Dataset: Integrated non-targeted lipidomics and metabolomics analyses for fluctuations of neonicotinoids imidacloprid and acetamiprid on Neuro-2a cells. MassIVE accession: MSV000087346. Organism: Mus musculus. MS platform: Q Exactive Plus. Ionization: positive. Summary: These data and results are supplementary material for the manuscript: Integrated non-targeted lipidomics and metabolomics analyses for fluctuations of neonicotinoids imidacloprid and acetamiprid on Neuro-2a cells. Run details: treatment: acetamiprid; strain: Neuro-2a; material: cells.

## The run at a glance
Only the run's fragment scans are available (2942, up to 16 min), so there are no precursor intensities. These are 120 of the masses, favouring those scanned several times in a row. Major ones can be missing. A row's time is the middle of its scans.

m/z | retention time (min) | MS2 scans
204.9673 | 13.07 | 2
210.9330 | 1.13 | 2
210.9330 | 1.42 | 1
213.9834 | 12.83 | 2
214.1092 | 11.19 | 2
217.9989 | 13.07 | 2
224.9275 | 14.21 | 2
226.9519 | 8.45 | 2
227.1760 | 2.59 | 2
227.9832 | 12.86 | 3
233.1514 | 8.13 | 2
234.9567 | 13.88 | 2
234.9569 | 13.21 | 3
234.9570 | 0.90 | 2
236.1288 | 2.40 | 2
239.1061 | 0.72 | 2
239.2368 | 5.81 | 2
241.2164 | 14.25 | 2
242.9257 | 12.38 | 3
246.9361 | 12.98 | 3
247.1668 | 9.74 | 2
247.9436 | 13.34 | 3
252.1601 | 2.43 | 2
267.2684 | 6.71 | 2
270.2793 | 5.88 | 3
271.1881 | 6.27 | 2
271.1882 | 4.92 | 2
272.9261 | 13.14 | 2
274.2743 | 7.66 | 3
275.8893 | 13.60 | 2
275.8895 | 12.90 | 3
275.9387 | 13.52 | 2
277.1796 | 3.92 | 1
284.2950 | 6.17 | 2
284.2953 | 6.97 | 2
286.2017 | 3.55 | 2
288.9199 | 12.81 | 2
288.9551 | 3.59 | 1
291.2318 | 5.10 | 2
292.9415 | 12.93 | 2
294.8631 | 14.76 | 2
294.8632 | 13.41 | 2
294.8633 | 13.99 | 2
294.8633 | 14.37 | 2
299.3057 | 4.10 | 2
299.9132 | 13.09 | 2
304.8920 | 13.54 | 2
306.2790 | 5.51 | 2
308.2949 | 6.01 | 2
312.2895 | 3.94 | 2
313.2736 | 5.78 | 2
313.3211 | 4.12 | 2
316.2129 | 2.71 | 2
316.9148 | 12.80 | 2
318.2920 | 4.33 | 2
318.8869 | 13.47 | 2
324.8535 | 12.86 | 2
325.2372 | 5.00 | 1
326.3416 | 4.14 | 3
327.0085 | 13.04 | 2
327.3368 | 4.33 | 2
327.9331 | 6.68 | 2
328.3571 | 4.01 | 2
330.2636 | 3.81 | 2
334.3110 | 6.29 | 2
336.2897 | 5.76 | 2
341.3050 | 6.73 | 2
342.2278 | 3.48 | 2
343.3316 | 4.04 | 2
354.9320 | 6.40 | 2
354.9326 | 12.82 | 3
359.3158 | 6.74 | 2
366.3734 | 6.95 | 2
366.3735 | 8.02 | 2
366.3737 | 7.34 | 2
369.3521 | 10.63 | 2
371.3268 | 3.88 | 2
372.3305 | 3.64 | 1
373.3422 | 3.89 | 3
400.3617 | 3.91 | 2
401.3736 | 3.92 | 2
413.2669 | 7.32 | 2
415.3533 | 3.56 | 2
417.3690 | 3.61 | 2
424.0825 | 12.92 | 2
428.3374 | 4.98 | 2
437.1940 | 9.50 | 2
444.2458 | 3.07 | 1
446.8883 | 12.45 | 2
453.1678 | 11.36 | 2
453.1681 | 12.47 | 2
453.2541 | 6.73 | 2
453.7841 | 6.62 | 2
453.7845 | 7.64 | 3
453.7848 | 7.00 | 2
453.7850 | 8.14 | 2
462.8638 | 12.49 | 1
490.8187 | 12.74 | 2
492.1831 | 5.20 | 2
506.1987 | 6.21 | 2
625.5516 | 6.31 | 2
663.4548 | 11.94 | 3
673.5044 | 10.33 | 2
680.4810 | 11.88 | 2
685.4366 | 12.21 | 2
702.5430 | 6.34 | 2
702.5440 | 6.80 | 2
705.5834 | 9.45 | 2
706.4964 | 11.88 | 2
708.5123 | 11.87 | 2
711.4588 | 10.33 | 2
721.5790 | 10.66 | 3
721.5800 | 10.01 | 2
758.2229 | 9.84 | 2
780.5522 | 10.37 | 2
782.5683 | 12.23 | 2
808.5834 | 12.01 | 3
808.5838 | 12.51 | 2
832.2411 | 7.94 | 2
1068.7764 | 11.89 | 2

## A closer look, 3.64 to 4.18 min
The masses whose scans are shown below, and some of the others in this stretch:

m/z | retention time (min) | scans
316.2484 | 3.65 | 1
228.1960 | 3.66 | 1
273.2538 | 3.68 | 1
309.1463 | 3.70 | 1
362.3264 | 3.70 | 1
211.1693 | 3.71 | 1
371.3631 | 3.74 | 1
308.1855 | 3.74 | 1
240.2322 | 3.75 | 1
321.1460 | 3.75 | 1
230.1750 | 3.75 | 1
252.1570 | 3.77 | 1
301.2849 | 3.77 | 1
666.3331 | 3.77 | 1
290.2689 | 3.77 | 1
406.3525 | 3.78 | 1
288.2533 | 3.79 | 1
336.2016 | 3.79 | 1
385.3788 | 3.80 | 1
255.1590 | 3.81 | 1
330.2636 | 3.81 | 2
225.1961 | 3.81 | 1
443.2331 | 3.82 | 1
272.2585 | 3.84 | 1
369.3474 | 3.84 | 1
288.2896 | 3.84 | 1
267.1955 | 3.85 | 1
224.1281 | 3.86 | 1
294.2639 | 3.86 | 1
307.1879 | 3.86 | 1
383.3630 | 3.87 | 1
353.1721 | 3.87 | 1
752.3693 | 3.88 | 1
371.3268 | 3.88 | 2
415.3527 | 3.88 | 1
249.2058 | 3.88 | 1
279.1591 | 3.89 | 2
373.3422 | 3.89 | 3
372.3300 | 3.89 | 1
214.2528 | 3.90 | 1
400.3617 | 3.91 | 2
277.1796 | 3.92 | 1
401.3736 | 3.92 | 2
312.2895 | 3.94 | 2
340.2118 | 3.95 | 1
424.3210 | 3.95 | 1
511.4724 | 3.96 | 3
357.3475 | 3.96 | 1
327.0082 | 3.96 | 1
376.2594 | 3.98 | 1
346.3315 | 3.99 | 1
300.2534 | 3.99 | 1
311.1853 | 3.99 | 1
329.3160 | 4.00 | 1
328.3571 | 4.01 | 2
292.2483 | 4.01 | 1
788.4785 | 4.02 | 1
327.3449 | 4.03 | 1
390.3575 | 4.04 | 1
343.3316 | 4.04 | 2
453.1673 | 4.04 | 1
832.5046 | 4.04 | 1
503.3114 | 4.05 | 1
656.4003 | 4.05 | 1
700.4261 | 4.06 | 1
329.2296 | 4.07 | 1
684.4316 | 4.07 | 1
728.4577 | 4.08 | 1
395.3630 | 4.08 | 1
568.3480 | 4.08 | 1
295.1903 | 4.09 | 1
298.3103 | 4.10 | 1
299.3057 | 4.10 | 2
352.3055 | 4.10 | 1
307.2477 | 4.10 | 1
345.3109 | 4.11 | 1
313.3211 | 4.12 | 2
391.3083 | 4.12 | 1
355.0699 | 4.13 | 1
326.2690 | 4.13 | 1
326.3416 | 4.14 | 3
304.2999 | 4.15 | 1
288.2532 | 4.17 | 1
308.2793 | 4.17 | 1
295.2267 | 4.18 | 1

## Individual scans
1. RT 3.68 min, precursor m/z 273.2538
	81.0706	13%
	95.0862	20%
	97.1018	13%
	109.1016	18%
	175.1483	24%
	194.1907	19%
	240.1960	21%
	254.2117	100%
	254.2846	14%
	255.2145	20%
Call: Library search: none. Formula candidates: C15H33N2O2+, score 0.10. Fragments with one fitting formula: 109.1016 C8H13+, 97.1018 C7H13+.

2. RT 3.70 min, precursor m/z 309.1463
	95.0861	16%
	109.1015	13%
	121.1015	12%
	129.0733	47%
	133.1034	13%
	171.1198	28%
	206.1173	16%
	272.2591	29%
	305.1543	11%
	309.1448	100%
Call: Ion formula probably C15H21N2O5+. The call may need more than this one scan.

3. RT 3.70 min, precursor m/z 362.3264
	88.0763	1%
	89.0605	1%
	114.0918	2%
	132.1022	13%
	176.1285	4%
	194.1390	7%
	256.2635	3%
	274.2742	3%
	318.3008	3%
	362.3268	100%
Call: Ion formula C20H44NO4+; adduct and structure open. Estimated probability 1.00. Likely class: Organooxygen compounds.
Peaks:
  362.3268 = C20H44NO4+ precursor
  318.3008 = C18H40NO3+
  274.2742 = C16H36NO2+
  256.2635 = C16H34NO+
  194.1390 = C8H20NO4+
  176.1285 = C8H18NO3+
  132.1022 = C6H14NO2+
  114.0918 = C6H12NO+
  88.0763 = C4H10NO+

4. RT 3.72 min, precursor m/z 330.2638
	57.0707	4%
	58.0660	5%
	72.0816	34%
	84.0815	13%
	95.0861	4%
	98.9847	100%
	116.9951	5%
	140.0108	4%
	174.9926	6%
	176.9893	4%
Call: Ion formula probably C18H36NO4+. Some main peaks are unassigned, so the spectrum may be mixed.

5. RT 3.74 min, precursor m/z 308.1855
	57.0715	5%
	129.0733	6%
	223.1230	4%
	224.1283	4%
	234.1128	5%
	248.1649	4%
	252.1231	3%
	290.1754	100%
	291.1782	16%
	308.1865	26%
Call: Ion formula probably C17H26NO4+. Estimated probability 0.59.
Peaks:
  308.1865 = C17H26NO4+ precursor
  290.1754 = C17H24NO3+
  248.1649 = C15H22NO2+
  234.1128 = C13H16NO3+
  224.1283 = C12H18NO3+

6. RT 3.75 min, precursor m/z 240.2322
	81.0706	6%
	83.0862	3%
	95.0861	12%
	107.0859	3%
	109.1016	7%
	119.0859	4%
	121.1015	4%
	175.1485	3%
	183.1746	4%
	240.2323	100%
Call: Ion formula C15H30NO+; adduct and structure open. Estimated probability 0.99.
Peaks:
  240.2323 = C15H30NO+ precursor
  183.1746 = C12H23O+
  121.1015 = C9H13+
  119.0859 = C9H11+
  109.1016 = C8H13+
  107.0859 = C8H11+
  95.0861 = C7H11+
  83.0862 = C6H11+
  81.0706 = C6H9+

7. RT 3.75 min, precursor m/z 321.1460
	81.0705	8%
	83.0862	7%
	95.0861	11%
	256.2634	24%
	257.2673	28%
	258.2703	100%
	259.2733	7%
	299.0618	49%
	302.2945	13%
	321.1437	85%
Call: Ion formula probably C16H26KO4+. Another ion of the same compound would help confirm this.

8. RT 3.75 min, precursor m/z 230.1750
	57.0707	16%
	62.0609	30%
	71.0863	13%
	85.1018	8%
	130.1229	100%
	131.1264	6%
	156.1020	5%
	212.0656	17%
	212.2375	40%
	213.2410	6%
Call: C12H23NO3, seen as [M+H]+; assigned to Icaridin, CCC(C)OC(=O)N1CCCCC1CCO. Estimated probability 0.98. Likely class: Piperidines.
Ranked candidates for C12H23NO3 [M+H]+:
  98% Icaridin, CCC(C)OC(=O)N1CCCCC1CCO
  2% other
Peaks:
  156.1020 = C8H14NO2+ from *C(=O)N1CCCCC1CCO
  130.1229 = C7H16NO+ from *N1CCCCC1CCO
  85.1018 = C6H13+
  71.0863 = C5H11+
  62.0609 = C2H8NO+
  57.0707 = C4H9+ from *C(C)CC

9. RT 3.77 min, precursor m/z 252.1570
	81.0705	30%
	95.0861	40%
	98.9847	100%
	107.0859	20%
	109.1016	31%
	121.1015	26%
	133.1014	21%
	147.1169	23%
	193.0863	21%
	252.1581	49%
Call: Elutes with scan 8, and the two masses fit one molecule, C12H23NO3, as [M+H]+ there and [M+Na]+ here. C12H23NO3, seen as [M+Na]+; assigned to Icaridin, CCC(C)OC(=O)N1CCCCC1CCO. Another ion of the same compound would help confirm this. Estimated probability 0.93.
Peaks:
  252.1581 = C12H23NNaO3+ precursor
  147.1169 = C11H15+
  133.1014 = C10H13+
  121.1015 = C9H13+
  109.1016 = C8H13+
  107.0859 = C8H11+
  95.0861 = C7H11+
  81.0705 = C6H9+

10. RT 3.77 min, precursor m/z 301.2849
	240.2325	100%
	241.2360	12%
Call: [M+H]+ of C17H36N2O2; probably lauramidopropyl dimethylamine oxide, CCCCCCCCCCCC(=O)NCCC[N+](C)(C)[O-] or a near isomer. Estimated probability 0.74. Likely class: Fatty Acyls.
Peaks:
  240.2325 = C15H30NO+

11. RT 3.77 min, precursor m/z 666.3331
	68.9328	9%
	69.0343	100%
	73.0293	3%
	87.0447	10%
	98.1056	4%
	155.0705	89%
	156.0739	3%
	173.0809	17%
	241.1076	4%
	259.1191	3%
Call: Ion C30H52NO15+, likely [M+NH4]+ of C30H48O15; structure open. Estimated probability 0.94. Likely class: Carboxylic acids and derivatives.
Ranked candidates for C30H48O15 [M+NH4]+:
  17% CCOC(=O)CC(C)OC(=O)CC(C)OC(=O)CC(C)OC(=O)CC(C)OC(=O)CC(C)OC(=O)CC(C)OC(=O)CC(C)O (in silico)
  83% other
Peaks:
  173.0809 = C8H13O4+
  155.0705 = C8H11O3+
  87.0447 = C4H7O2+
  69.0343 = C4H5O+

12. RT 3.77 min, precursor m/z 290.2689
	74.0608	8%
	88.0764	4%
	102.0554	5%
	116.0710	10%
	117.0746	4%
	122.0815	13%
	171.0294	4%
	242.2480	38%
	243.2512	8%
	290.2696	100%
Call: Ion formula C16H36NO3+; adduct and structure open. Estimated probability 0.99.
Peaks:
  290.2696 = C16H36NO3+ precursor
  242.2480 = C15H32NO+
  122.0815 = C4H12NO3+
  116.0710 = C5H10NO2+
  102.0554 = C4H8NO2+
  88.0764 = C4H10NO+
  74.0608 = C3H8NO+

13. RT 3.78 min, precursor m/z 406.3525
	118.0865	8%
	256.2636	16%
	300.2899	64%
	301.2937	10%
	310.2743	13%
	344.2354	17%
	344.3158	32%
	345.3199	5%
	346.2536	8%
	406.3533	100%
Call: Ion formula probably C22H48NO5+. Estimated probability 0.83.
Peaks:
  406.3533 = C22H48NO5+ precursor
  344.3158 = C20H42NO3+
  310.2743 = C19H36NO2+
  300.2899 = C18H38NO2+
  256.2636 = C16H34NO+
  118.0865 = C5H12NO2+

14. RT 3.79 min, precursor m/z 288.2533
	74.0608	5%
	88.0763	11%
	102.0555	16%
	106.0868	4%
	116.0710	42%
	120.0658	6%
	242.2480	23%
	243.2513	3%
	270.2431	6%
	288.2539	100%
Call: Ion C16H34NO3+, likely [M+H]+ of C16H33NO3; structure open. Estimated probability 0.70.
Peaks:
  288.2539 = C16H34NO3+ precursor
  270.2431 = C16H32NO2+
  242.2480 = C15H32NO+
  120.0658 = C4H10NO3+
  116.0710 = C5H10NO2+
  106.0868 = C4H12NO2+
  102.0555 = C4H8NO2+
  88.0763 = C4H10NO+
  74.0608 = C3H8NO+

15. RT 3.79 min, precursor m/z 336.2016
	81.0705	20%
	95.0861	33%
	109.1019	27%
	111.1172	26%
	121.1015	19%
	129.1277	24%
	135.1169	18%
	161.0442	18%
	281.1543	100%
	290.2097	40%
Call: Ion formula probably C15H30NO7+. The call may need more than this one scan. Estimated probability 0.54.
Peaks:
  161.0442 = C6H9O5+
  135.1169 = C10H15+
  129.1277 = C8H17O+
  121.1015 = C9H13+
  111.1172 = C8H15+
  109.1019 = C8H13+
  95.0861 = C7H11+
  81.0705 = C6H9+

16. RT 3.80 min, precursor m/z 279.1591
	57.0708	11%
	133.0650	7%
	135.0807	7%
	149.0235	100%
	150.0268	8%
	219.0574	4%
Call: [M+H]+ of C16H22O4; a weak lead is Dibutyl phthalate, CCCCOC(=O)c1ccccc1C(=O)OCCCC or something close to it. Estimated probability 0.65.
Peaks:
  149.0235 = C8H5O3+
  135.0807 = C9H11O+
  133.0650 = C9H9O+
  57.0708 = C4H9+

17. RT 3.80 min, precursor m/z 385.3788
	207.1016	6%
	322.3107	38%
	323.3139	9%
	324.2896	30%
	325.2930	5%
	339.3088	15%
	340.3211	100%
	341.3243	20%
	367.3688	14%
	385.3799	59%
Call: Ion formula probably C23H49N2O2+. Estimated probability 0.70.
Peaks:
  385.3799 = C23H49N2O2+ precursor
  367.3688 = C23H47N2O+
  340.3211 = C21H42NO2+
  322.3107 = C21H40NO+

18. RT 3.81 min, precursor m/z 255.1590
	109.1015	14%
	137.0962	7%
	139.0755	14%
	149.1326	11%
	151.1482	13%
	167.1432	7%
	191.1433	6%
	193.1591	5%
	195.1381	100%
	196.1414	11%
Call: Ion formula C14H23O4+; adduct and structure open. Estimated probability 0.99.
Peaks:
  195.1381 = C12H19O2+
  193.1591 = C13H21O+
  191.1433 = C13H19O+
  167.1432 = C11H19O+
  151.1482 = C11H19+
  149.1326 = C11H17+
  139.0755 = C8H11O2+
  137.0962 = C9H13O+
  109.1015 = C8H13+

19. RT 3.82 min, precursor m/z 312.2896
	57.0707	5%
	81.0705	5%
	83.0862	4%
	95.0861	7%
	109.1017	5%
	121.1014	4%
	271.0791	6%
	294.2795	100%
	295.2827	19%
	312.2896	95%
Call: Ion formula probably C19H38NO2+. This scan alone may not settle the call. Estimated probability 0.85.
Peaks:
  312.2896 = C19H38NO2+ precursor
  294.2795 = C19H36NO+
  109.1017 = C8H13+
  95.0861 = C7H11+
  81.0705 = C6H9+
  57.0707 = C4H9+

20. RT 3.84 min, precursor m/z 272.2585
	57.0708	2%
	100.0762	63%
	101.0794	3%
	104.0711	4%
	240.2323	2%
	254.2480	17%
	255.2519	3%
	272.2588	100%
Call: Ion C16H34NO2+, likely [M+H]+ of C16H33NO2; structure open. Estimated probability 0.94.
Ranked candidates for C16H33NO2 [M+H]+:
  23% 4-dodecyl-4-oxidomorpholin-4-ium, CCCCCCCCCCCC[N+]1([O-])CCOCC1
  77% other
Peaks:
  272.2588 = C16H34NO2+ precursor
  254.2480 = C16H32NO+
  104.0711 = C4H10NO2+
  100.0762 = C5H10NO+

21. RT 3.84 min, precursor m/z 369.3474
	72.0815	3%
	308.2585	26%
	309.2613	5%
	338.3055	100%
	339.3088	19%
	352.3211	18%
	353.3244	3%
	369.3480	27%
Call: Ion C22H45N2O2+, likely [M+H]+ of C22H44N2O2; structure open. Estimated probability 0.70.
Peaks:
  369.3480 = C22H45N2O2+ precursor
  352.3211 = C22H42NO2+
  338.3055 = C21H40NO2+

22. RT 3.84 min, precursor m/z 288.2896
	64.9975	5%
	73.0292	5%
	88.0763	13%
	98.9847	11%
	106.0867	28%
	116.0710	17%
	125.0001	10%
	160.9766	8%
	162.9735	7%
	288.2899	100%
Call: Ion formula C17H38NO2+; adduct and structure open.

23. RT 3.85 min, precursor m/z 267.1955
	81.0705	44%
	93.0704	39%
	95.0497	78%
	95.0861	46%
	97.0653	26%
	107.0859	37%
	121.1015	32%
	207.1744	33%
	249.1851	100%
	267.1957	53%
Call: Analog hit: FA 18:2;O3 | [M+H-2H2O]+ | delta -26.0157 | -C2H2. 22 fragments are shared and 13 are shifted. Ion formula C16H27O3+. The formula is firmer than the structure.
Peaks:
  267.1957 = C16H27O3+ precursor
  249.1851 = C16H25O2+
  121.1015 = C9H13+
  107.0859 = C8H11+
  97.0653 = C6H9O+
  95.0861 = C7H11+
  95.0497 = C6H7O+
  93.0704 = C7H9+
  81.0705 = C6H9+

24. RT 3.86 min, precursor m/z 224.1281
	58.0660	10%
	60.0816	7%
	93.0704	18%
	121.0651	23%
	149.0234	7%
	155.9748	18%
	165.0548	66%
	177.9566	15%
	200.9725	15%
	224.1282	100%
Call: Ion formula probably C12H18NO3+. Estimated probability 0.76.
Peaks:
  224.1282 = C12H18NO3+ precursor
  165.0548 = C9H9O3+
  121.0651 = C8H9O+
  93.0704 = C7H9+
  60.0816 = C3H10N+
  58.0660 = C3H8N+

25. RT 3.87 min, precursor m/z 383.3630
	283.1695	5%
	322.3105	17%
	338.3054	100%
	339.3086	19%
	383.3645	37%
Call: Ion formula C23H47N2O2+; adduct and structure open. Another ion of the same compound would help confirm this. Estimated probability 0.91.
Peaks:
  383.3645 = C23H47N2O2+ precursor
  338.3054 = C21H40NO2+
  322.3105 = C21H40NO+

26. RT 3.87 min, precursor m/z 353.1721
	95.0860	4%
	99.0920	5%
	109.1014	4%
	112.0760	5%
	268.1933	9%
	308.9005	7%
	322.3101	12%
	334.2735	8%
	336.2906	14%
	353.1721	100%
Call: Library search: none. No confident formula. Fragments with one fitting formula: 112.0760 C6H10NO+, 109.1014 C8H13+, 99.0920 C5H11N2+, 95.0860 C7H11+.

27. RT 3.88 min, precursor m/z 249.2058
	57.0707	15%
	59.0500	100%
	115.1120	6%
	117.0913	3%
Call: Ion C13H29O4+, likely [M+H]+ of C13H28O4; structure open. Estimated probability 0.99.
Ranked candidates for C13H28O4 [M+H]+:
  11% Tri(propylene glycol) butyl ether, CCCCOCC(C)OCC(C)OCC(C)O
  4% 2-[2-(2-butoxypropoxy)propoxy]propan-1-ol, CCCCOC(C)COC(C)COC(C)CO
  3% 3-[3-(3-butoxypropoxy)propoxy]propan-1-ol, CCCCOCCCOCCCOCCCO
  82% other
Peaks:
  115.1120 = C7H15O+
  59.0500 = C3H7O+
  57.0707 = C4H9+

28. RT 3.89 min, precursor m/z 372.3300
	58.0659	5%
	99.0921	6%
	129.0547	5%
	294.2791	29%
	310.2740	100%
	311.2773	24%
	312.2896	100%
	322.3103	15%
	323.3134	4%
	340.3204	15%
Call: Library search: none. No confident formula. Fragments with one fitting formula: 99.0921 C5H11N2+, 58.0659 C3H8N+.

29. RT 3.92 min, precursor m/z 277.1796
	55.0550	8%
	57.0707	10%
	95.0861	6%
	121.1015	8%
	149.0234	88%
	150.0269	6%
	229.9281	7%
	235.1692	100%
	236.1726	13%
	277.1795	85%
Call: Ion formula C17H25O3+; adduct and structure open. Estimated probability 0.97.
Peaks:
  277.1795 = C17H25O3+ precursor
  235.1692 = C15H23O2+
  149.0234 = C8H5O3+
  121.1015 = C9H13+
  95.0861 = C7H11+
  57.0707 = C4H9+
  55.0550 = C4H7+

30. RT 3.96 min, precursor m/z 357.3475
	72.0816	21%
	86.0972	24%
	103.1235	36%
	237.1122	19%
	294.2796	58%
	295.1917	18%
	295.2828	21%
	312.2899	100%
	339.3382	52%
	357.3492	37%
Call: Ion formula probably C21H45N2O2+. Estimated probability 0.77.
Peaks:
  357.3492 = C21H45N2O2+ precursor
  339.3382 = C21H43N2O+
  312.2899 = C19H38NO2+
  294.2796 = C19H36NO+
  103.1235 = C5H15N2+
  86.0972 = C5H12N+
  72.0816 = C4H10N+

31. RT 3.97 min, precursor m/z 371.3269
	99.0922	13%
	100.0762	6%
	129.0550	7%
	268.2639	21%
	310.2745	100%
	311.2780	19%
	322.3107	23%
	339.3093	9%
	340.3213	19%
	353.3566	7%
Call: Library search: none. Formula candidates: C21H43N2O3+, score 0.87. If right, neutral C21H42N2O3, [M+H]+. Assuming C21H43N2O3+: fragments: 310.2745 C19H36NO2+, 268.2639 C17H34NO+, 129.0550 C6H9O3+, 100.0762 C5H10NO+, 99.0922 C5H11N2+.

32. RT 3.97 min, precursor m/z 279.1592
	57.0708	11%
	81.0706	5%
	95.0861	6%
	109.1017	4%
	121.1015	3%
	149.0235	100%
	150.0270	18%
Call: Ion C16H23O4+, likely [M+H]+ of C16H22O4; structure open. Estimated probability 0.97. Likely class: Benzene and substituted derivatives.
Peaks:
  149.0235 = C8H5O3+
  109.1017 = C8H13+
  95.0861 = C7H11+
  81.0706 = C6H9+
  57.0708 = C4H9+

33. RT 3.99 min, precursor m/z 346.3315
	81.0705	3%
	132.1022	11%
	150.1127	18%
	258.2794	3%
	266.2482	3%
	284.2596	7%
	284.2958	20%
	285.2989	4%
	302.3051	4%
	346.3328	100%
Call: Ion formula C20H44NO3+; adduct and structure open. Estimated probability 0.96. Likely class: Organonitrogen compounds.
Ranked candidates:
  48% tris(2-hydroxyethyl)-tetradecylazanium, CCCCCCCCCCCCCC[N+](CCO)(CCO)CCO as [M]+
  10% 2-[2-(2-hydroxyethoxy)ethyl-tetradecylamino]ethanol, CCCCCCCCCCCCCCN(CCO)CCOCCO as [M+H]+
  42% other
Peaks:
  346.3328 = C20H44NO3+ precursor
  302.3051 = C18H40NO2+
  284.2958 = C18H38NO+
  284.2596 = C17H34NO2+
  266.2482 = C17H32NO+
  258.2794 = C16H36NO+
  150.1127 = C6H16NO3+
  132.1022 = C6H14NO2+
  81.0705 = C6H9+

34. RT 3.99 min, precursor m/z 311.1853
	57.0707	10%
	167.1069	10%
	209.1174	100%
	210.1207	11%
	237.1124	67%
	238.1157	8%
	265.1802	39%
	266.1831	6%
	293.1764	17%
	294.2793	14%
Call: Ion formula C17H27O5+; adduct and structure open. Estimated probability 0.94.
Peaks:
  293.1764 = C17H25O4+
  265.1802 = C16H25O3+
  237.1124 = C13H17O4+
  209.1174 = C12H17O3+
  167.1069 = C10H15O2+
  57.0707 = C4H9+

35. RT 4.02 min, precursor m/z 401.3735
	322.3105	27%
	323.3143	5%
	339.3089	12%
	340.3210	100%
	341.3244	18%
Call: [M+H]+ of C23H48N2O3; a weak lead is CCCCCCC(O)CCCCCCCCCCC(=O)NCCC[N+](C)(C)[O-] or something close to it. Estimated probability 0.68.
Peaks:
  340.3210 = C21H42NO2+
  322.3105 = C21H40NO+

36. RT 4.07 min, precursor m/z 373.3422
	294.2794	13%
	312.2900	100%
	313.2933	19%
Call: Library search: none. Formula candidates: C21H45N2O3+, score 0.62. Assuming C21H45N2O3+: assigned ions: 312.2900 C19H38NO2+, 294.2794 C19H36NO+.

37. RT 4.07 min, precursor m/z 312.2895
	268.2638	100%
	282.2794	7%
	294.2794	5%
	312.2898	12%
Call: Ion formula C19H38NO2+; adduct and structure open. Estimated probability 0.91.
Peaks:
  312.2898 = C19H38NO2+ precursor
  294.2794 = C19H36NO+
  282.2794 = C18H36NO+
  268.2638 = C17H34NO+

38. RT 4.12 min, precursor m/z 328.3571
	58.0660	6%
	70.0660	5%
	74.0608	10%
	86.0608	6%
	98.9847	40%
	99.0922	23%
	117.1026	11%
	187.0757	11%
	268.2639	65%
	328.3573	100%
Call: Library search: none. No confident formula. Fragments with one fitting formula: 117.1026 C5H13N2O+, 99.0922 C5H11N2+, 86.0608 C4H8NO+, 74.0608 C3H8NO+, 70.0660 C4H8N+, 58.0660 C3H8N+.

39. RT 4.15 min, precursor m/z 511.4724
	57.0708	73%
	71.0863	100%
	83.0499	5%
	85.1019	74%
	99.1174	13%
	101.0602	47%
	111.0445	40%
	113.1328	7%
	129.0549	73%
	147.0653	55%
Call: Ion formula C32H63O4+; adduct and structure open. Estimated probability 0.98. Likely class: Fatty Acyls.
Peaks:
  147.0653 = C6H11O4+
  129.0549 = C6H9O3+
  113.1328 = C8H17+
  111.0445 = C6H7O2+
  101.0602 = C5H9O2+
  99.1174 = C7H15+
  85.1019 = C6H13+
  83.0499 = C5H7O+
  71.0863 = C5H11+
  57.0708 = C4H9+

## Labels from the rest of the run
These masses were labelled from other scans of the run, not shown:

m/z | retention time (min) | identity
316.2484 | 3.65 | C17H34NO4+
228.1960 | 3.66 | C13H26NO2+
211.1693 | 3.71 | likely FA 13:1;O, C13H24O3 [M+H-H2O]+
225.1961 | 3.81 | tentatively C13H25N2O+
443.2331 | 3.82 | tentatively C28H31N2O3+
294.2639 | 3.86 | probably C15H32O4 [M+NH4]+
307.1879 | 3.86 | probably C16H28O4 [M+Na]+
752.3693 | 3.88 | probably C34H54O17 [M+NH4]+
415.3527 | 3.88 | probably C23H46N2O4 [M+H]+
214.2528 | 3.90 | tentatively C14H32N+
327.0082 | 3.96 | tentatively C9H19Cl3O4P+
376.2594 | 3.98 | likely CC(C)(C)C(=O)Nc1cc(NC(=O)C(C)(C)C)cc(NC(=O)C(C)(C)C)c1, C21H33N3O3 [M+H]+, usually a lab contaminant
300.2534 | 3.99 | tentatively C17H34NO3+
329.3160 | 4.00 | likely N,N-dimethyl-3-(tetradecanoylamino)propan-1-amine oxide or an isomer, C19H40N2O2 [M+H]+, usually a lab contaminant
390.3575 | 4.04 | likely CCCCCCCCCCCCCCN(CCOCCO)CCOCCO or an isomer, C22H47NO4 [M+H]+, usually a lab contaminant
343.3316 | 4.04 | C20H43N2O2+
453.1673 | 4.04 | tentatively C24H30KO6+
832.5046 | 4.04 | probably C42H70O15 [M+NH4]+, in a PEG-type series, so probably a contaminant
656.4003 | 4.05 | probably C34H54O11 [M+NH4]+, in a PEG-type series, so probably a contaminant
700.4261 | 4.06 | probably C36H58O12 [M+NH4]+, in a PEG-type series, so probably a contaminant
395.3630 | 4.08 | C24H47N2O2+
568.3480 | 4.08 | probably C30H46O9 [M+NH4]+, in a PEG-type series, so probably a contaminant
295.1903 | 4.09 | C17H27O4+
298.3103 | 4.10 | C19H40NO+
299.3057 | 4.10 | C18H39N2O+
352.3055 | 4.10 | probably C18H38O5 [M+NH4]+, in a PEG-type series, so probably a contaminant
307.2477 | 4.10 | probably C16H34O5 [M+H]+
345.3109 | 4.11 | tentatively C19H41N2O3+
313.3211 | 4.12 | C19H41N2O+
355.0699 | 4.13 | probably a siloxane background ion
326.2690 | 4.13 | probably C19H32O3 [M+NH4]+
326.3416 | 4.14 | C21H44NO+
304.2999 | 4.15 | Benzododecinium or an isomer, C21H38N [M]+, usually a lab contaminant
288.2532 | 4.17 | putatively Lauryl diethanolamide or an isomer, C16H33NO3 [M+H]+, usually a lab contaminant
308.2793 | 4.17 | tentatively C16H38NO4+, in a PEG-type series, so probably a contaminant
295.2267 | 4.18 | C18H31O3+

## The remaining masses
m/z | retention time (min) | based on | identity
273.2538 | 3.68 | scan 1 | unassigned
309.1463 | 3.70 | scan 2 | tentatively C15H21N2O5+
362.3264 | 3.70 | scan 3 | C20H44NO4+
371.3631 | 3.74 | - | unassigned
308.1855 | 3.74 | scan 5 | tentatively C17H26NO4+
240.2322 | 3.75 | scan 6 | C15H30NO+
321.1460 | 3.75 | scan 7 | tentatively C16H26KO4+
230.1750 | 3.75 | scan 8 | Icaridin, C12H23NO3 [M+H]+
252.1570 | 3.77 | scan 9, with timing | probably [M+Na]+ of the molecule that gives 230.1750 (Icaridin)
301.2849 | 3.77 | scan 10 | likely lauramidopropyl dimethylamine oxide or an isomer, C17H36N2O2 [M+H]+, usually a lab contaminant
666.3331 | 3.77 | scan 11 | probably C30H48O15 [M+NH4]+
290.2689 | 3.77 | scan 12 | C16H36NO3+
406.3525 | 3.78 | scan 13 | tentatively C22H48NO5+
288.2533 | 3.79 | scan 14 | probably C16H33NO3 [M+H]+
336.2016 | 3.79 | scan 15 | tentatively C15H30NO7+
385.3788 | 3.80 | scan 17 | tentatively C23H49N2O2+
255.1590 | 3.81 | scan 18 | C14H23O4+
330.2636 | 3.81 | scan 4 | tentatively C18H36NO4+ (the spectrum may be mixed)
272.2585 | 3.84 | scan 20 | probably C16H33NO2 [M+H]+
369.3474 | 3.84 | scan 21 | probably C22H44N2O2 [M+H]+
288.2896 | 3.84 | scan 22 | probably C17H38NO2+
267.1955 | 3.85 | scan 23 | C16H27O3+
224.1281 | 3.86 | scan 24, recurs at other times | tentatively C12H18NO3+ (perhaps background, or a peak's tail)
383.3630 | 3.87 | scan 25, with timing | probably [M+H-H2O]+ of the molecule that gives 401.3736 (tentatively CCCCCCC(O)CCCCCCCCCCC(=O)NCCC[N+](C)(C)[O-] or an isomer)
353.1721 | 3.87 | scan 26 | unassigned
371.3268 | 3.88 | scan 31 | unassigned
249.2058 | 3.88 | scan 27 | probably C13H28O4 [M+H]+
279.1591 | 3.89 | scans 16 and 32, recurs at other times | tentatively Dibutyl phthalate or an isomer, C16H22O4 [M+H]+, usually a lab contaminant (perhaps background, or a peak's tail)
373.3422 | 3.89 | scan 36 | unassigned
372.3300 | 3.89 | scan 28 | unassigned
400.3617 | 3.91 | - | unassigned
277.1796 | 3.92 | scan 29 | C17H25O3+
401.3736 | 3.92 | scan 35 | tentatively CCCCCCC(O)CCCCCCCCCCC(=O)NCCC[N+](C)(C)[O-] or an isomer, C23H48N2O3 [M+H]+
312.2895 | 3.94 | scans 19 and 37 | tentatively C19H38NO2+
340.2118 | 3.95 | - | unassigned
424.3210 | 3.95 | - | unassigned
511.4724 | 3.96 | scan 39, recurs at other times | C32H63O4+ (perhaps background, or a peak's tail)
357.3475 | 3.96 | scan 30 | tentatively C21H45N2O2+
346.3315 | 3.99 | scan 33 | C20H44NO3+
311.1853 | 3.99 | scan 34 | C17H27O5+
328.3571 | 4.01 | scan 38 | unassigned
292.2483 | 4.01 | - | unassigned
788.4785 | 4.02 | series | probably a PEG-type polymer or detergent, in a series 44.026 Da apart in neutral mass
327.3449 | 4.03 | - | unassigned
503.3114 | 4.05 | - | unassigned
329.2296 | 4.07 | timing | probably [M+Na]+ of the molecule that gives 307.2477 (C16H34O5)
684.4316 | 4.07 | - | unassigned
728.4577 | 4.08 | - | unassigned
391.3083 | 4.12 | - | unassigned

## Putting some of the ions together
- At 3.75 min, 2 masses probably come from one molecule, Icaridin (C12H23NO3): 230.1750 [M+H]+ and 252.1570 [M+Na]+.
- At 3.92 min, 2 masses probably come from one molecule, tentatively CCCCCCC(O)CCCCCCCCCCC(=O)NCCC[N+](C)(C)[O-] or an isomer (C23H48N2O3): 401.3736 [M+H]+ and 383.3630 [M+H-H2O]+.
- At 4.10 min, 2 masses probably come from one molecule, C16H34O5: 307.2477 [M+H]+ and 329.2296 [M+Na]+.